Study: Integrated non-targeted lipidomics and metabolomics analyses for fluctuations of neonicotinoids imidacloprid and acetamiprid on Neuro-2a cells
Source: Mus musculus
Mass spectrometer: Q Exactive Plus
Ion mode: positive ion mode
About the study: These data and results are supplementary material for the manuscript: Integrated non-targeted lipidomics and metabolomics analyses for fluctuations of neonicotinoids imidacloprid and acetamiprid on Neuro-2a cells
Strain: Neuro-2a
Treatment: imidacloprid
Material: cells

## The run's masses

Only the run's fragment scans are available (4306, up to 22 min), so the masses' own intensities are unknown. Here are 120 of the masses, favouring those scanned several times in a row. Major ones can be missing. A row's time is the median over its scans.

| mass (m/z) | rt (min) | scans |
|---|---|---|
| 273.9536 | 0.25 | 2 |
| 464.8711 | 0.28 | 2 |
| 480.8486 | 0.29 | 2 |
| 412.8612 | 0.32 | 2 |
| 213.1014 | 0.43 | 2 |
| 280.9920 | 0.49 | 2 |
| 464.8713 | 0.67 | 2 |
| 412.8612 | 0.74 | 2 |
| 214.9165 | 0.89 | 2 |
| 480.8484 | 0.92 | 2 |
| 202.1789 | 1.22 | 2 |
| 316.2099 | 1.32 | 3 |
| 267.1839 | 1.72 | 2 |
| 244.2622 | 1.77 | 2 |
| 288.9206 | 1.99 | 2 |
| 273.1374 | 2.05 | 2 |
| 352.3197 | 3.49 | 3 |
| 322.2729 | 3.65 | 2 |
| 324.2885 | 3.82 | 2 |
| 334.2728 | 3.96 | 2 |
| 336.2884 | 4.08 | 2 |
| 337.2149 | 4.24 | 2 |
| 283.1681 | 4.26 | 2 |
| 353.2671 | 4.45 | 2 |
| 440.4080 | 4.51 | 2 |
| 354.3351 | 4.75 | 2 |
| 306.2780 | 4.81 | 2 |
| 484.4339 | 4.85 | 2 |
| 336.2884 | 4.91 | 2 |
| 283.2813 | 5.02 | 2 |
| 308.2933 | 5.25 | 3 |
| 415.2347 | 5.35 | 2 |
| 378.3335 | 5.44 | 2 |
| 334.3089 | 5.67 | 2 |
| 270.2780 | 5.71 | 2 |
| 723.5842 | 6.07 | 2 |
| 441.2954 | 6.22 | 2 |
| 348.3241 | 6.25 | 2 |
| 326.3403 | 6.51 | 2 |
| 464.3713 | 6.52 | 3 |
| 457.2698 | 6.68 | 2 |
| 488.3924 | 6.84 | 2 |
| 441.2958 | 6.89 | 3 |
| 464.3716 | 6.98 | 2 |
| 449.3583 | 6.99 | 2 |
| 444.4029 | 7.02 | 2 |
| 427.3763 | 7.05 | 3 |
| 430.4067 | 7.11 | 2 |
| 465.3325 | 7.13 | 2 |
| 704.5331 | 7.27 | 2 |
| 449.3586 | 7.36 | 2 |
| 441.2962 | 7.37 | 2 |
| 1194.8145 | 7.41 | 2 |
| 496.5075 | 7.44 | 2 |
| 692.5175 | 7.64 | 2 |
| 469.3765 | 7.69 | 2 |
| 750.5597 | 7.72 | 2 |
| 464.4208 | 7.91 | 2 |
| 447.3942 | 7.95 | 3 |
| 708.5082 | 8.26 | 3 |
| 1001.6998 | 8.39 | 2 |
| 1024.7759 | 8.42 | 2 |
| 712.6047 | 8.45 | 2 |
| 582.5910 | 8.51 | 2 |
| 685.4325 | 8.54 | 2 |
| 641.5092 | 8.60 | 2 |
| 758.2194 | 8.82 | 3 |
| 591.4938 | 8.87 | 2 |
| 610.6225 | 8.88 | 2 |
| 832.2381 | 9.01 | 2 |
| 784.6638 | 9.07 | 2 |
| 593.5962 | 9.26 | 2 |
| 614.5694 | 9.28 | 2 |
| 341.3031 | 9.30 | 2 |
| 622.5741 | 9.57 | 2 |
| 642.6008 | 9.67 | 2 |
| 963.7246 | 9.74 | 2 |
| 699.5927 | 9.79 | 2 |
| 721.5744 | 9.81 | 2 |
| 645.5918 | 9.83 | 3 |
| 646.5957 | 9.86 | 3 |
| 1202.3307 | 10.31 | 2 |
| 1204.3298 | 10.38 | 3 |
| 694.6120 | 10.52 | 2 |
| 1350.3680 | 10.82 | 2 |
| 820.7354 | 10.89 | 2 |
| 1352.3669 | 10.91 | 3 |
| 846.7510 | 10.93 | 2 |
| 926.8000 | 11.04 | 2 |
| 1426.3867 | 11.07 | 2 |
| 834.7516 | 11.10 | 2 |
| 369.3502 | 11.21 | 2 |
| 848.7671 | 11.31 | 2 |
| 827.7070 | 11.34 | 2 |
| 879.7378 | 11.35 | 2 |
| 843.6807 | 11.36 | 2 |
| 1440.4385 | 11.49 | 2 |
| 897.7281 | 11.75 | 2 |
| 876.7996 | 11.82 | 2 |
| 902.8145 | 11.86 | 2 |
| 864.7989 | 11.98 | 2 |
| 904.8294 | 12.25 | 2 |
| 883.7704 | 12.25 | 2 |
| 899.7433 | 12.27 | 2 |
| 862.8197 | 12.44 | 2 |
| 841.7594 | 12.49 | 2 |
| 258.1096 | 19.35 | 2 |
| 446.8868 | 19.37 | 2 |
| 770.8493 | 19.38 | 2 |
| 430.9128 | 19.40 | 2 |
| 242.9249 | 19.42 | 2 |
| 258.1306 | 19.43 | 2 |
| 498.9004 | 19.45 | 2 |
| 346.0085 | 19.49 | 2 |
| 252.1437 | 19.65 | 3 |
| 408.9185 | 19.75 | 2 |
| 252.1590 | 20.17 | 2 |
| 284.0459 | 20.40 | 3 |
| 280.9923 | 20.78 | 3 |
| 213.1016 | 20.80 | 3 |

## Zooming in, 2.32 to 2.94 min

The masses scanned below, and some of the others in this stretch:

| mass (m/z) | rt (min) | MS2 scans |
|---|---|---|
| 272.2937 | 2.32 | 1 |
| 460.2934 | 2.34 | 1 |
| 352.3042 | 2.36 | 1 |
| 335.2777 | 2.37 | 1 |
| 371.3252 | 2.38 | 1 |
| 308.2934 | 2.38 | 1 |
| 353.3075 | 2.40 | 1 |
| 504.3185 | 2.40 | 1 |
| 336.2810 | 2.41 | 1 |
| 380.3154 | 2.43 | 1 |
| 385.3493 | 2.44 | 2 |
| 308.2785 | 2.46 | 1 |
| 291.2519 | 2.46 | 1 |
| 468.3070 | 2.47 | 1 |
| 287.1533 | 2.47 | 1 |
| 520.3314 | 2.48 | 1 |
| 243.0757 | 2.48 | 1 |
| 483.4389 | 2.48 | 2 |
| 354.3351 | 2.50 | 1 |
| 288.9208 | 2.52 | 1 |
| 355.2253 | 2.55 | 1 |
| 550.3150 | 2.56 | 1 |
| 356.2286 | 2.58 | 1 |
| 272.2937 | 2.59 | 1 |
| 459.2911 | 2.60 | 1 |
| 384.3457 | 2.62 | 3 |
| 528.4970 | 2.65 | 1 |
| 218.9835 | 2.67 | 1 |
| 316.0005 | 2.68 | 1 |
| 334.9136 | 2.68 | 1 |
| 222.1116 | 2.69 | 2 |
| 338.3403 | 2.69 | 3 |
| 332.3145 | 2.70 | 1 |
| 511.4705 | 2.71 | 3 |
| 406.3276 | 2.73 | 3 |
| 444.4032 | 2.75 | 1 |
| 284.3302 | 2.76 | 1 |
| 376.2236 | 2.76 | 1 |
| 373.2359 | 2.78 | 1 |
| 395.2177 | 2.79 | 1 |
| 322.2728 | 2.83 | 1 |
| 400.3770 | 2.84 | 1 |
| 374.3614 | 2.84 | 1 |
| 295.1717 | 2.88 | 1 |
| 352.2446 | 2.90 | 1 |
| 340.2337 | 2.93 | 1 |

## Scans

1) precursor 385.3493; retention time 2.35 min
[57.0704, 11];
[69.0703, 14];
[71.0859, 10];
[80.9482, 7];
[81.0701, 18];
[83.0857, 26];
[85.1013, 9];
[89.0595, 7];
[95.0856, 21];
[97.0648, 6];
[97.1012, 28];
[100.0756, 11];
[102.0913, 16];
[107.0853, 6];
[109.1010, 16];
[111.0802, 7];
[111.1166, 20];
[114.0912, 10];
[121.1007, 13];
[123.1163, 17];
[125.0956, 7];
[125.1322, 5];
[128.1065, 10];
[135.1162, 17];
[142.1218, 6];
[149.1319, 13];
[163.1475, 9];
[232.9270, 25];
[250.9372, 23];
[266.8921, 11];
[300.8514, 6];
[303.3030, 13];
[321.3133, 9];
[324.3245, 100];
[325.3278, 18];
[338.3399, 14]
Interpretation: Composition C23H46NO3+; not identified further. The selected precursor is its M+1 isotope peak. Confidence 0.96.

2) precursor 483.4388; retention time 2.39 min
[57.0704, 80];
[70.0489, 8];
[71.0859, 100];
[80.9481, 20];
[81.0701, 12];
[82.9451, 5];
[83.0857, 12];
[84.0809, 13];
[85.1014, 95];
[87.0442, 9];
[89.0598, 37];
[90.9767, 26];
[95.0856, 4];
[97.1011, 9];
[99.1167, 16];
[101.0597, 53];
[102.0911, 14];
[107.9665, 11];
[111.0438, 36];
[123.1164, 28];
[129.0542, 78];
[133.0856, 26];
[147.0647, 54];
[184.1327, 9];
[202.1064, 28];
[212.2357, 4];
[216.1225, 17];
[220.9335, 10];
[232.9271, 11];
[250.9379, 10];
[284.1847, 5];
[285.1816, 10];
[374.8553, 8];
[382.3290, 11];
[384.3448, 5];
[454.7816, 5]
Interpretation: By mass alone: 101.0597 C5H9O2+, 89.0598 C4H9O2+, 85.1014 C6H13+, 71.0859 C5H11+, 57.0704 C4H9+. Often a marker: 89.0598 (polyethylene glycol unit); isomers are possible. No formula scored well. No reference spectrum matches.

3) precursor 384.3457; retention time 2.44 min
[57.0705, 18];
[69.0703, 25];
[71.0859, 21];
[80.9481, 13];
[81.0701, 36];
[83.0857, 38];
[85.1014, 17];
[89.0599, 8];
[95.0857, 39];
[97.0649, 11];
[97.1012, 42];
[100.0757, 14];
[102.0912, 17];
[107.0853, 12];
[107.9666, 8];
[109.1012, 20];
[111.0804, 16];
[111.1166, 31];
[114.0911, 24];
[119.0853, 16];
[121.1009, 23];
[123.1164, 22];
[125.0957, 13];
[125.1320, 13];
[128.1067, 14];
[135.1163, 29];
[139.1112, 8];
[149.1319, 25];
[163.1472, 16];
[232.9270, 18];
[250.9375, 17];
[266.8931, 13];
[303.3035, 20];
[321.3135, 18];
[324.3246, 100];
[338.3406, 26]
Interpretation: Composition C23H46NO3+; not identified further. Confidence 0.99.

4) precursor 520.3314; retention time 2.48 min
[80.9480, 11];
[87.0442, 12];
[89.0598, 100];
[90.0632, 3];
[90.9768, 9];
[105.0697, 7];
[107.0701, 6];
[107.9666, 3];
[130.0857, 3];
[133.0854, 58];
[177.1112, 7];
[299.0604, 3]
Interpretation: C22H46O12, [M+NH4]+: undecaethylene glycol or an isomer (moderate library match). OCCOCCOCCOCCOCCOCCOCCOCCOCCOCCOCCO. Belongs to Organic oxygen compounds > Organooxygen compounds.

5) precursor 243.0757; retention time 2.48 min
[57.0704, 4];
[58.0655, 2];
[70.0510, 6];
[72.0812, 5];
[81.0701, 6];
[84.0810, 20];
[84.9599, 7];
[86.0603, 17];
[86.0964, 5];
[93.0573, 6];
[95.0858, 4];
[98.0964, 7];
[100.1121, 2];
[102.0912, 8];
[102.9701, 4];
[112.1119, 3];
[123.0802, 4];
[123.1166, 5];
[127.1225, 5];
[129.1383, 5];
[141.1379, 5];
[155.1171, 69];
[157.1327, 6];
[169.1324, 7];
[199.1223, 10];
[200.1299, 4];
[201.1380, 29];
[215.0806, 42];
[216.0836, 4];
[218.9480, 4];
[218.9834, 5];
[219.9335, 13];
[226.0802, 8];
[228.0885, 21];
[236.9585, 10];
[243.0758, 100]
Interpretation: Mass differences fit CO to 215.0806. By mass alone: 86.0964 C5H12N+, 86.0603 C4H8NO+, 84.0810 C5H10N+, 81.0701 C6H9+, 72.0812 C4H10N+. Often a marker: 84.0810 (lysine or pipecolate immonium); isomers are possible. No formula scored well. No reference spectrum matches.

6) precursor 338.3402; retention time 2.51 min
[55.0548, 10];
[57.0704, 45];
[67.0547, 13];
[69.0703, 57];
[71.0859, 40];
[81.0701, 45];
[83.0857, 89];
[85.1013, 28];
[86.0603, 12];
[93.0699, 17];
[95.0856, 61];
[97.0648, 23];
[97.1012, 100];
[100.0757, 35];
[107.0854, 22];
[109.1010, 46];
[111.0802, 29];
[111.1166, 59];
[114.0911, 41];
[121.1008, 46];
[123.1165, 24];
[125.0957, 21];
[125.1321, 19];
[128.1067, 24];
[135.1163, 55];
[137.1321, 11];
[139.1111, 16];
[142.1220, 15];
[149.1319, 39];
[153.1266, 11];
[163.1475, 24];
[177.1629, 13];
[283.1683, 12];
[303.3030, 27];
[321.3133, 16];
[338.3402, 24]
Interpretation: Composition C22H44NO+; not identified further. Confidence 0.99. Likely class: Fatty Acyls.

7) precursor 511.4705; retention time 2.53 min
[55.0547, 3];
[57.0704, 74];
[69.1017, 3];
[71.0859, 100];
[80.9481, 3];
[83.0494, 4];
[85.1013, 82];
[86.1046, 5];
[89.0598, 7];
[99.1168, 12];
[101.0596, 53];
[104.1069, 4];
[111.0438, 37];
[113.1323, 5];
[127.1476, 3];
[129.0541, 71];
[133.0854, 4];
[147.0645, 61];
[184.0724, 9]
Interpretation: Composition C32H63O4+; not identified further. Confidence 0.98. Likely class: Fatty Acyls.

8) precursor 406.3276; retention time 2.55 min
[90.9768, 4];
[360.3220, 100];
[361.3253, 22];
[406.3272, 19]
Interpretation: Composition C23H45NNaO3+; not identified further. Another ion of the same compound would help confirm this. Confidence 0.97.

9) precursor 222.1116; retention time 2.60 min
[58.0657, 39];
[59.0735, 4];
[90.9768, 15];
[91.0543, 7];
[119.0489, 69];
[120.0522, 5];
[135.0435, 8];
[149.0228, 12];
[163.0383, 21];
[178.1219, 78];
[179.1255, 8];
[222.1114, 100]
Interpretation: Composition C12H16NO3+; not identified further. Confidence 1.00.
Possible structures for C12H16NO3 [M]+ (probability):
  C[N+](C)(C)CC(=O)c1ccc(C(=O)O)cc1 (in silico) (0.09)
  C[N+](C)(C)C(C(=O)O)C(=O)c1ccccc1 (in silico) (0.07)
  something else (0.84)

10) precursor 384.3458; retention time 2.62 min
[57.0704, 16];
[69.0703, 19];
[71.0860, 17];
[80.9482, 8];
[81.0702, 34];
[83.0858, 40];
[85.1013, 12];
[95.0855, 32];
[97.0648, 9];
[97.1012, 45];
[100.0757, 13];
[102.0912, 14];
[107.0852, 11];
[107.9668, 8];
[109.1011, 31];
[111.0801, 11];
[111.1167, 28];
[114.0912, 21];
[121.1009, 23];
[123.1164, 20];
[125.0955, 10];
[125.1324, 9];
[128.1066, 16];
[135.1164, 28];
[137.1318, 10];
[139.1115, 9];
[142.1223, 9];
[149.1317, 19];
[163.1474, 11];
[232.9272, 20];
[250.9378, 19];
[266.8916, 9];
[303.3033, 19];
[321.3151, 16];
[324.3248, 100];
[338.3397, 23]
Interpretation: Composition C23H46NO3+; not identified further. Confidence 0.99.

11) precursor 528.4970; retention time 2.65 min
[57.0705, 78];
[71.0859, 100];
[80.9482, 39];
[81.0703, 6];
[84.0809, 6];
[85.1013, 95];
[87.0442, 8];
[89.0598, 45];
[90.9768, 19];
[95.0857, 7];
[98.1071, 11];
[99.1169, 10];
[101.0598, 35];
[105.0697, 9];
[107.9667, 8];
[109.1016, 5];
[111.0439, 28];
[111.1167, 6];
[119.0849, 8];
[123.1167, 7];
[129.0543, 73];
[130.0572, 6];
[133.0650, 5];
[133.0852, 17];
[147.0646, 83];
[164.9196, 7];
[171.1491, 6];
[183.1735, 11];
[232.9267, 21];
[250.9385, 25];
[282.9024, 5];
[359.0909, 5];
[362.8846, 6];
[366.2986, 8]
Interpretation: Composition C32H66NO4+; not identified further. Another ion of the same compound would help confirm this. Confidence 0.93.

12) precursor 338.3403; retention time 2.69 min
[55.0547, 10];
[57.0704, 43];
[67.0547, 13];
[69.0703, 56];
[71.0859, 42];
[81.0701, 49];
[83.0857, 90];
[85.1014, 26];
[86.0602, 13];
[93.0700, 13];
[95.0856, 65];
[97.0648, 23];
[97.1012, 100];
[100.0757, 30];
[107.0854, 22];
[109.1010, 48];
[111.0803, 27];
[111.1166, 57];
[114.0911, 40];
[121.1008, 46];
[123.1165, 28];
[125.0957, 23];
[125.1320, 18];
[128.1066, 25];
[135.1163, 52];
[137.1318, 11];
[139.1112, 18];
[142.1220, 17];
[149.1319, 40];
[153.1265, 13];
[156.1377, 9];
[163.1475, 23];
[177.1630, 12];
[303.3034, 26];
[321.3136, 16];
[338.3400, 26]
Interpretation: Composition C22H44NO+; not identified further. Confidence 1.00. Likely class: Fatty Acyls.

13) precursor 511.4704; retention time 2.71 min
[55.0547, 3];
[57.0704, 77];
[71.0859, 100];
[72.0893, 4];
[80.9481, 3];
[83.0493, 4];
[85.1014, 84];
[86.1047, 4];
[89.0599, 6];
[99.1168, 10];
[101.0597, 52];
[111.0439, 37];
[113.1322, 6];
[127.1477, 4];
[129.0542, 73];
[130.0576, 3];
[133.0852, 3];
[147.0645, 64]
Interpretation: Composition C32H63O4+; not identified further. Confidence 0.98. Likely class: Fatty Acyls.

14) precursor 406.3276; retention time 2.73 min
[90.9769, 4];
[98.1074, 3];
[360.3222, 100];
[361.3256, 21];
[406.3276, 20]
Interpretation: Composition C23H45NNaO3+; not identified further. Another ion of the same compound would help confirm this. Confidence 0.97.

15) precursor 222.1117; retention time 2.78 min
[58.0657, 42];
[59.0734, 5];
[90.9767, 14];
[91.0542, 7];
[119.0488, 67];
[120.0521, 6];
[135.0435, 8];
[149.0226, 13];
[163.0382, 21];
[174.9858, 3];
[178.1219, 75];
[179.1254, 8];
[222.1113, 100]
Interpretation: Composition C12H16NO3+; not identified further. Confidence 1.00.
Possible structures for C12H16NO3 [M]+ (probability):
  C[N+](C)(C)CC(=O)c1ccc(C(=O)O)cc1 (in silico) (0.09)
  C[N+](C)(C)C(C(=O)O)C(=O)c1ccccc1 (in silico) (0.07)
  something else (0.84)

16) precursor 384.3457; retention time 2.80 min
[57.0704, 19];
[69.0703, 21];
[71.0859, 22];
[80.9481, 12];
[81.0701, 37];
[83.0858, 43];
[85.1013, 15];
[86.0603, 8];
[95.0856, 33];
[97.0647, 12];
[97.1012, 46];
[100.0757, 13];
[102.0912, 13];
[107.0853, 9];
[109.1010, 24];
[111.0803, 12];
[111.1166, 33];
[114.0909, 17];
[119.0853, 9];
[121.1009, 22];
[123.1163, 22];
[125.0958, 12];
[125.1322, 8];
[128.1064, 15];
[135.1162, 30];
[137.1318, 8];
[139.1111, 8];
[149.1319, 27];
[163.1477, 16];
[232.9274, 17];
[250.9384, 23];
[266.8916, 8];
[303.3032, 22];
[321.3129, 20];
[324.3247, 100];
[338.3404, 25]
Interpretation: Composition C23H46NO3+; not identified further. Confidence 0.99.

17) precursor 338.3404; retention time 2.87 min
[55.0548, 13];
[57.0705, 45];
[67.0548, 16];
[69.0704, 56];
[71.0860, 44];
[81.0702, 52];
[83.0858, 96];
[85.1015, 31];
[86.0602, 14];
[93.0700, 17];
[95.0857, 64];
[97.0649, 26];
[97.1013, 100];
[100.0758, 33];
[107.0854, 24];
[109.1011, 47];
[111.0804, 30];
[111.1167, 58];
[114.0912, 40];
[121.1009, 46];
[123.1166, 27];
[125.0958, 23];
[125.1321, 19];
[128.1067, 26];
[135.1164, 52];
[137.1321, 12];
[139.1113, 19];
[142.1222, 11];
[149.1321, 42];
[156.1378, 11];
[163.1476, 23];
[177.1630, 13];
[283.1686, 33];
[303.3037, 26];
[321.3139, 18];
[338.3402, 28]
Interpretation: Composition C22H44NO+; not identified further. Confidence 0.98. Likely class: Fatty Acyls.

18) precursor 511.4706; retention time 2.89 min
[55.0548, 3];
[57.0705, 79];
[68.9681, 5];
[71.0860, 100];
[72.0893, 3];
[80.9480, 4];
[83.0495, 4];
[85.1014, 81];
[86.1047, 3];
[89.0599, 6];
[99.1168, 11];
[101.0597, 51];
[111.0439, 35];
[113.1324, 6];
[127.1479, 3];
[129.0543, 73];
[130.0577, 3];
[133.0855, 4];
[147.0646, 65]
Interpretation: Composition C32H63O4+; not identified further. Confidence 0.98. Likely class: Fatty Acyls.

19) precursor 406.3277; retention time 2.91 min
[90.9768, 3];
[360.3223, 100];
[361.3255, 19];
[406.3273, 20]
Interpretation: Composition C23H45NNaO3+; not identified further. Another ion of the same compound would help confirm this. Confidence 0.97.

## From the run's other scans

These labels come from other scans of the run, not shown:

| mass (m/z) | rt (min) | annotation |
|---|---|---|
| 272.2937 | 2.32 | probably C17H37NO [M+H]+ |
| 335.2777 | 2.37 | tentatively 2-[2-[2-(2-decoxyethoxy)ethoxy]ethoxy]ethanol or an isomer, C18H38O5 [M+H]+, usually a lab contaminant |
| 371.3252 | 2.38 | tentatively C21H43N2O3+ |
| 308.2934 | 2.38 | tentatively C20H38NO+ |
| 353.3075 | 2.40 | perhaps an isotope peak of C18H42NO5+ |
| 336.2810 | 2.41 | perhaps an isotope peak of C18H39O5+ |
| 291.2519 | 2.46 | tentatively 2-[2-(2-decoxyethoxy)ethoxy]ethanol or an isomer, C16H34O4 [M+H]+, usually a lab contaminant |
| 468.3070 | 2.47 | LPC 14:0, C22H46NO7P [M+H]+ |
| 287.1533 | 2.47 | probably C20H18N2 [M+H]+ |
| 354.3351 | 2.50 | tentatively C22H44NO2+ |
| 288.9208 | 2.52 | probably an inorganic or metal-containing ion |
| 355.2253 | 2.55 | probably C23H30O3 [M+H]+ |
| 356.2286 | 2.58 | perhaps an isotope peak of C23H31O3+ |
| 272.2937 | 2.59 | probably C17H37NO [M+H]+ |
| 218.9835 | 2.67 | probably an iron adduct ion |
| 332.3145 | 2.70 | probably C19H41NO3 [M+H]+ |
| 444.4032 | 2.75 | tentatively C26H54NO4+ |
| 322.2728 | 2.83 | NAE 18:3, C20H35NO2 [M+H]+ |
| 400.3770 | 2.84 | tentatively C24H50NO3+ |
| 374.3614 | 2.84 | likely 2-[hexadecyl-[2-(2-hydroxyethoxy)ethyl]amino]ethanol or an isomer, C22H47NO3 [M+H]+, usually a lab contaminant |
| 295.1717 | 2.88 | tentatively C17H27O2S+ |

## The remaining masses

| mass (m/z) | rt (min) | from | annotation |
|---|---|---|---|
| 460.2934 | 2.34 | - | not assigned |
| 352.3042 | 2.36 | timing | probably [M+NH4]+ of the molecule that gives 335.2777 (C18H38O5), usually a lab contaminant |
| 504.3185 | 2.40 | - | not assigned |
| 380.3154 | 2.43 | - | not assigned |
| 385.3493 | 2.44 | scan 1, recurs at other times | perhaps an isotope peak of C23H46NO3+ (perhaps background, or a peak's tail) |
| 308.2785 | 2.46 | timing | probably [M+NH4]+ of the molecule that gives 291.2519 (tentatively 2-[2-(2-decoxyethoxy)ethoxy]ethanol or an isomer), usually a lab contaminant |
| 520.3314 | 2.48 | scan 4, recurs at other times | tentatively undecaethylene glycol or an isomer, C22H46O12 [M+NH4]+, usually a lab contaminant (perhaps background, or a peak's tail) |
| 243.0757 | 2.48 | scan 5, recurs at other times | not assigned (perhaps background, or a peak's tail) |
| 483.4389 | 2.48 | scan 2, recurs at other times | not assigned (perhaps background, or a peak's tail) |
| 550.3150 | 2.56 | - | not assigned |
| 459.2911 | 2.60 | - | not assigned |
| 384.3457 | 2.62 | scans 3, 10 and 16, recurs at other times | C23H46NO3+ (perhaps background, or a peak's tail) |
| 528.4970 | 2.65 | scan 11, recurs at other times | probably C32H66NO4+ (perhaps background, or a peak's tail) |
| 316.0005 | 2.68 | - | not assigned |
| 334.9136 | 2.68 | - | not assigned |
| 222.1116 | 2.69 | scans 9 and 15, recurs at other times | C12H16NO3+ (perhaps background, or a peak's tail) |
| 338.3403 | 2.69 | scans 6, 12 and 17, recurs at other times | C22H44NO+ (perhaps background, or a peak's tail) |
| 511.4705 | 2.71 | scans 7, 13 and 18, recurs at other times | C32H63O4+ (perhaps background, or a peak's tail) |
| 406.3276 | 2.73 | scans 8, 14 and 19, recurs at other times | probably C23H45NNaO3+ (perhaps background, or a peak's tail) |
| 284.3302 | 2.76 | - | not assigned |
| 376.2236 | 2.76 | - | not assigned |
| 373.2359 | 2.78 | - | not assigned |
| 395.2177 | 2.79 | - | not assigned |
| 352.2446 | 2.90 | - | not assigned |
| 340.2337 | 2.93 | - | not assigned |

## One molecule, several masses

- At 2.37 min, 2 masses probably come from one molecule, tentatively 2-[2-[2-(2-decoxyethoxy)ethoxy]ethoxy]ethanol or an isomer (C18H38O5), usually a lab contaminant: 335.2777 [M+H]+ and 352.3042 [M+NH4]+.
- At 2.46 min, 2 masses probably come from one molecule, tentatively 2-[2-(2-decoxyethoxy)ethoxy]ethanol or an isomer (C16H34O4), usually a lab contaminant: 291.2519 [M+H]+ and 308.2785 [M+NH4]+.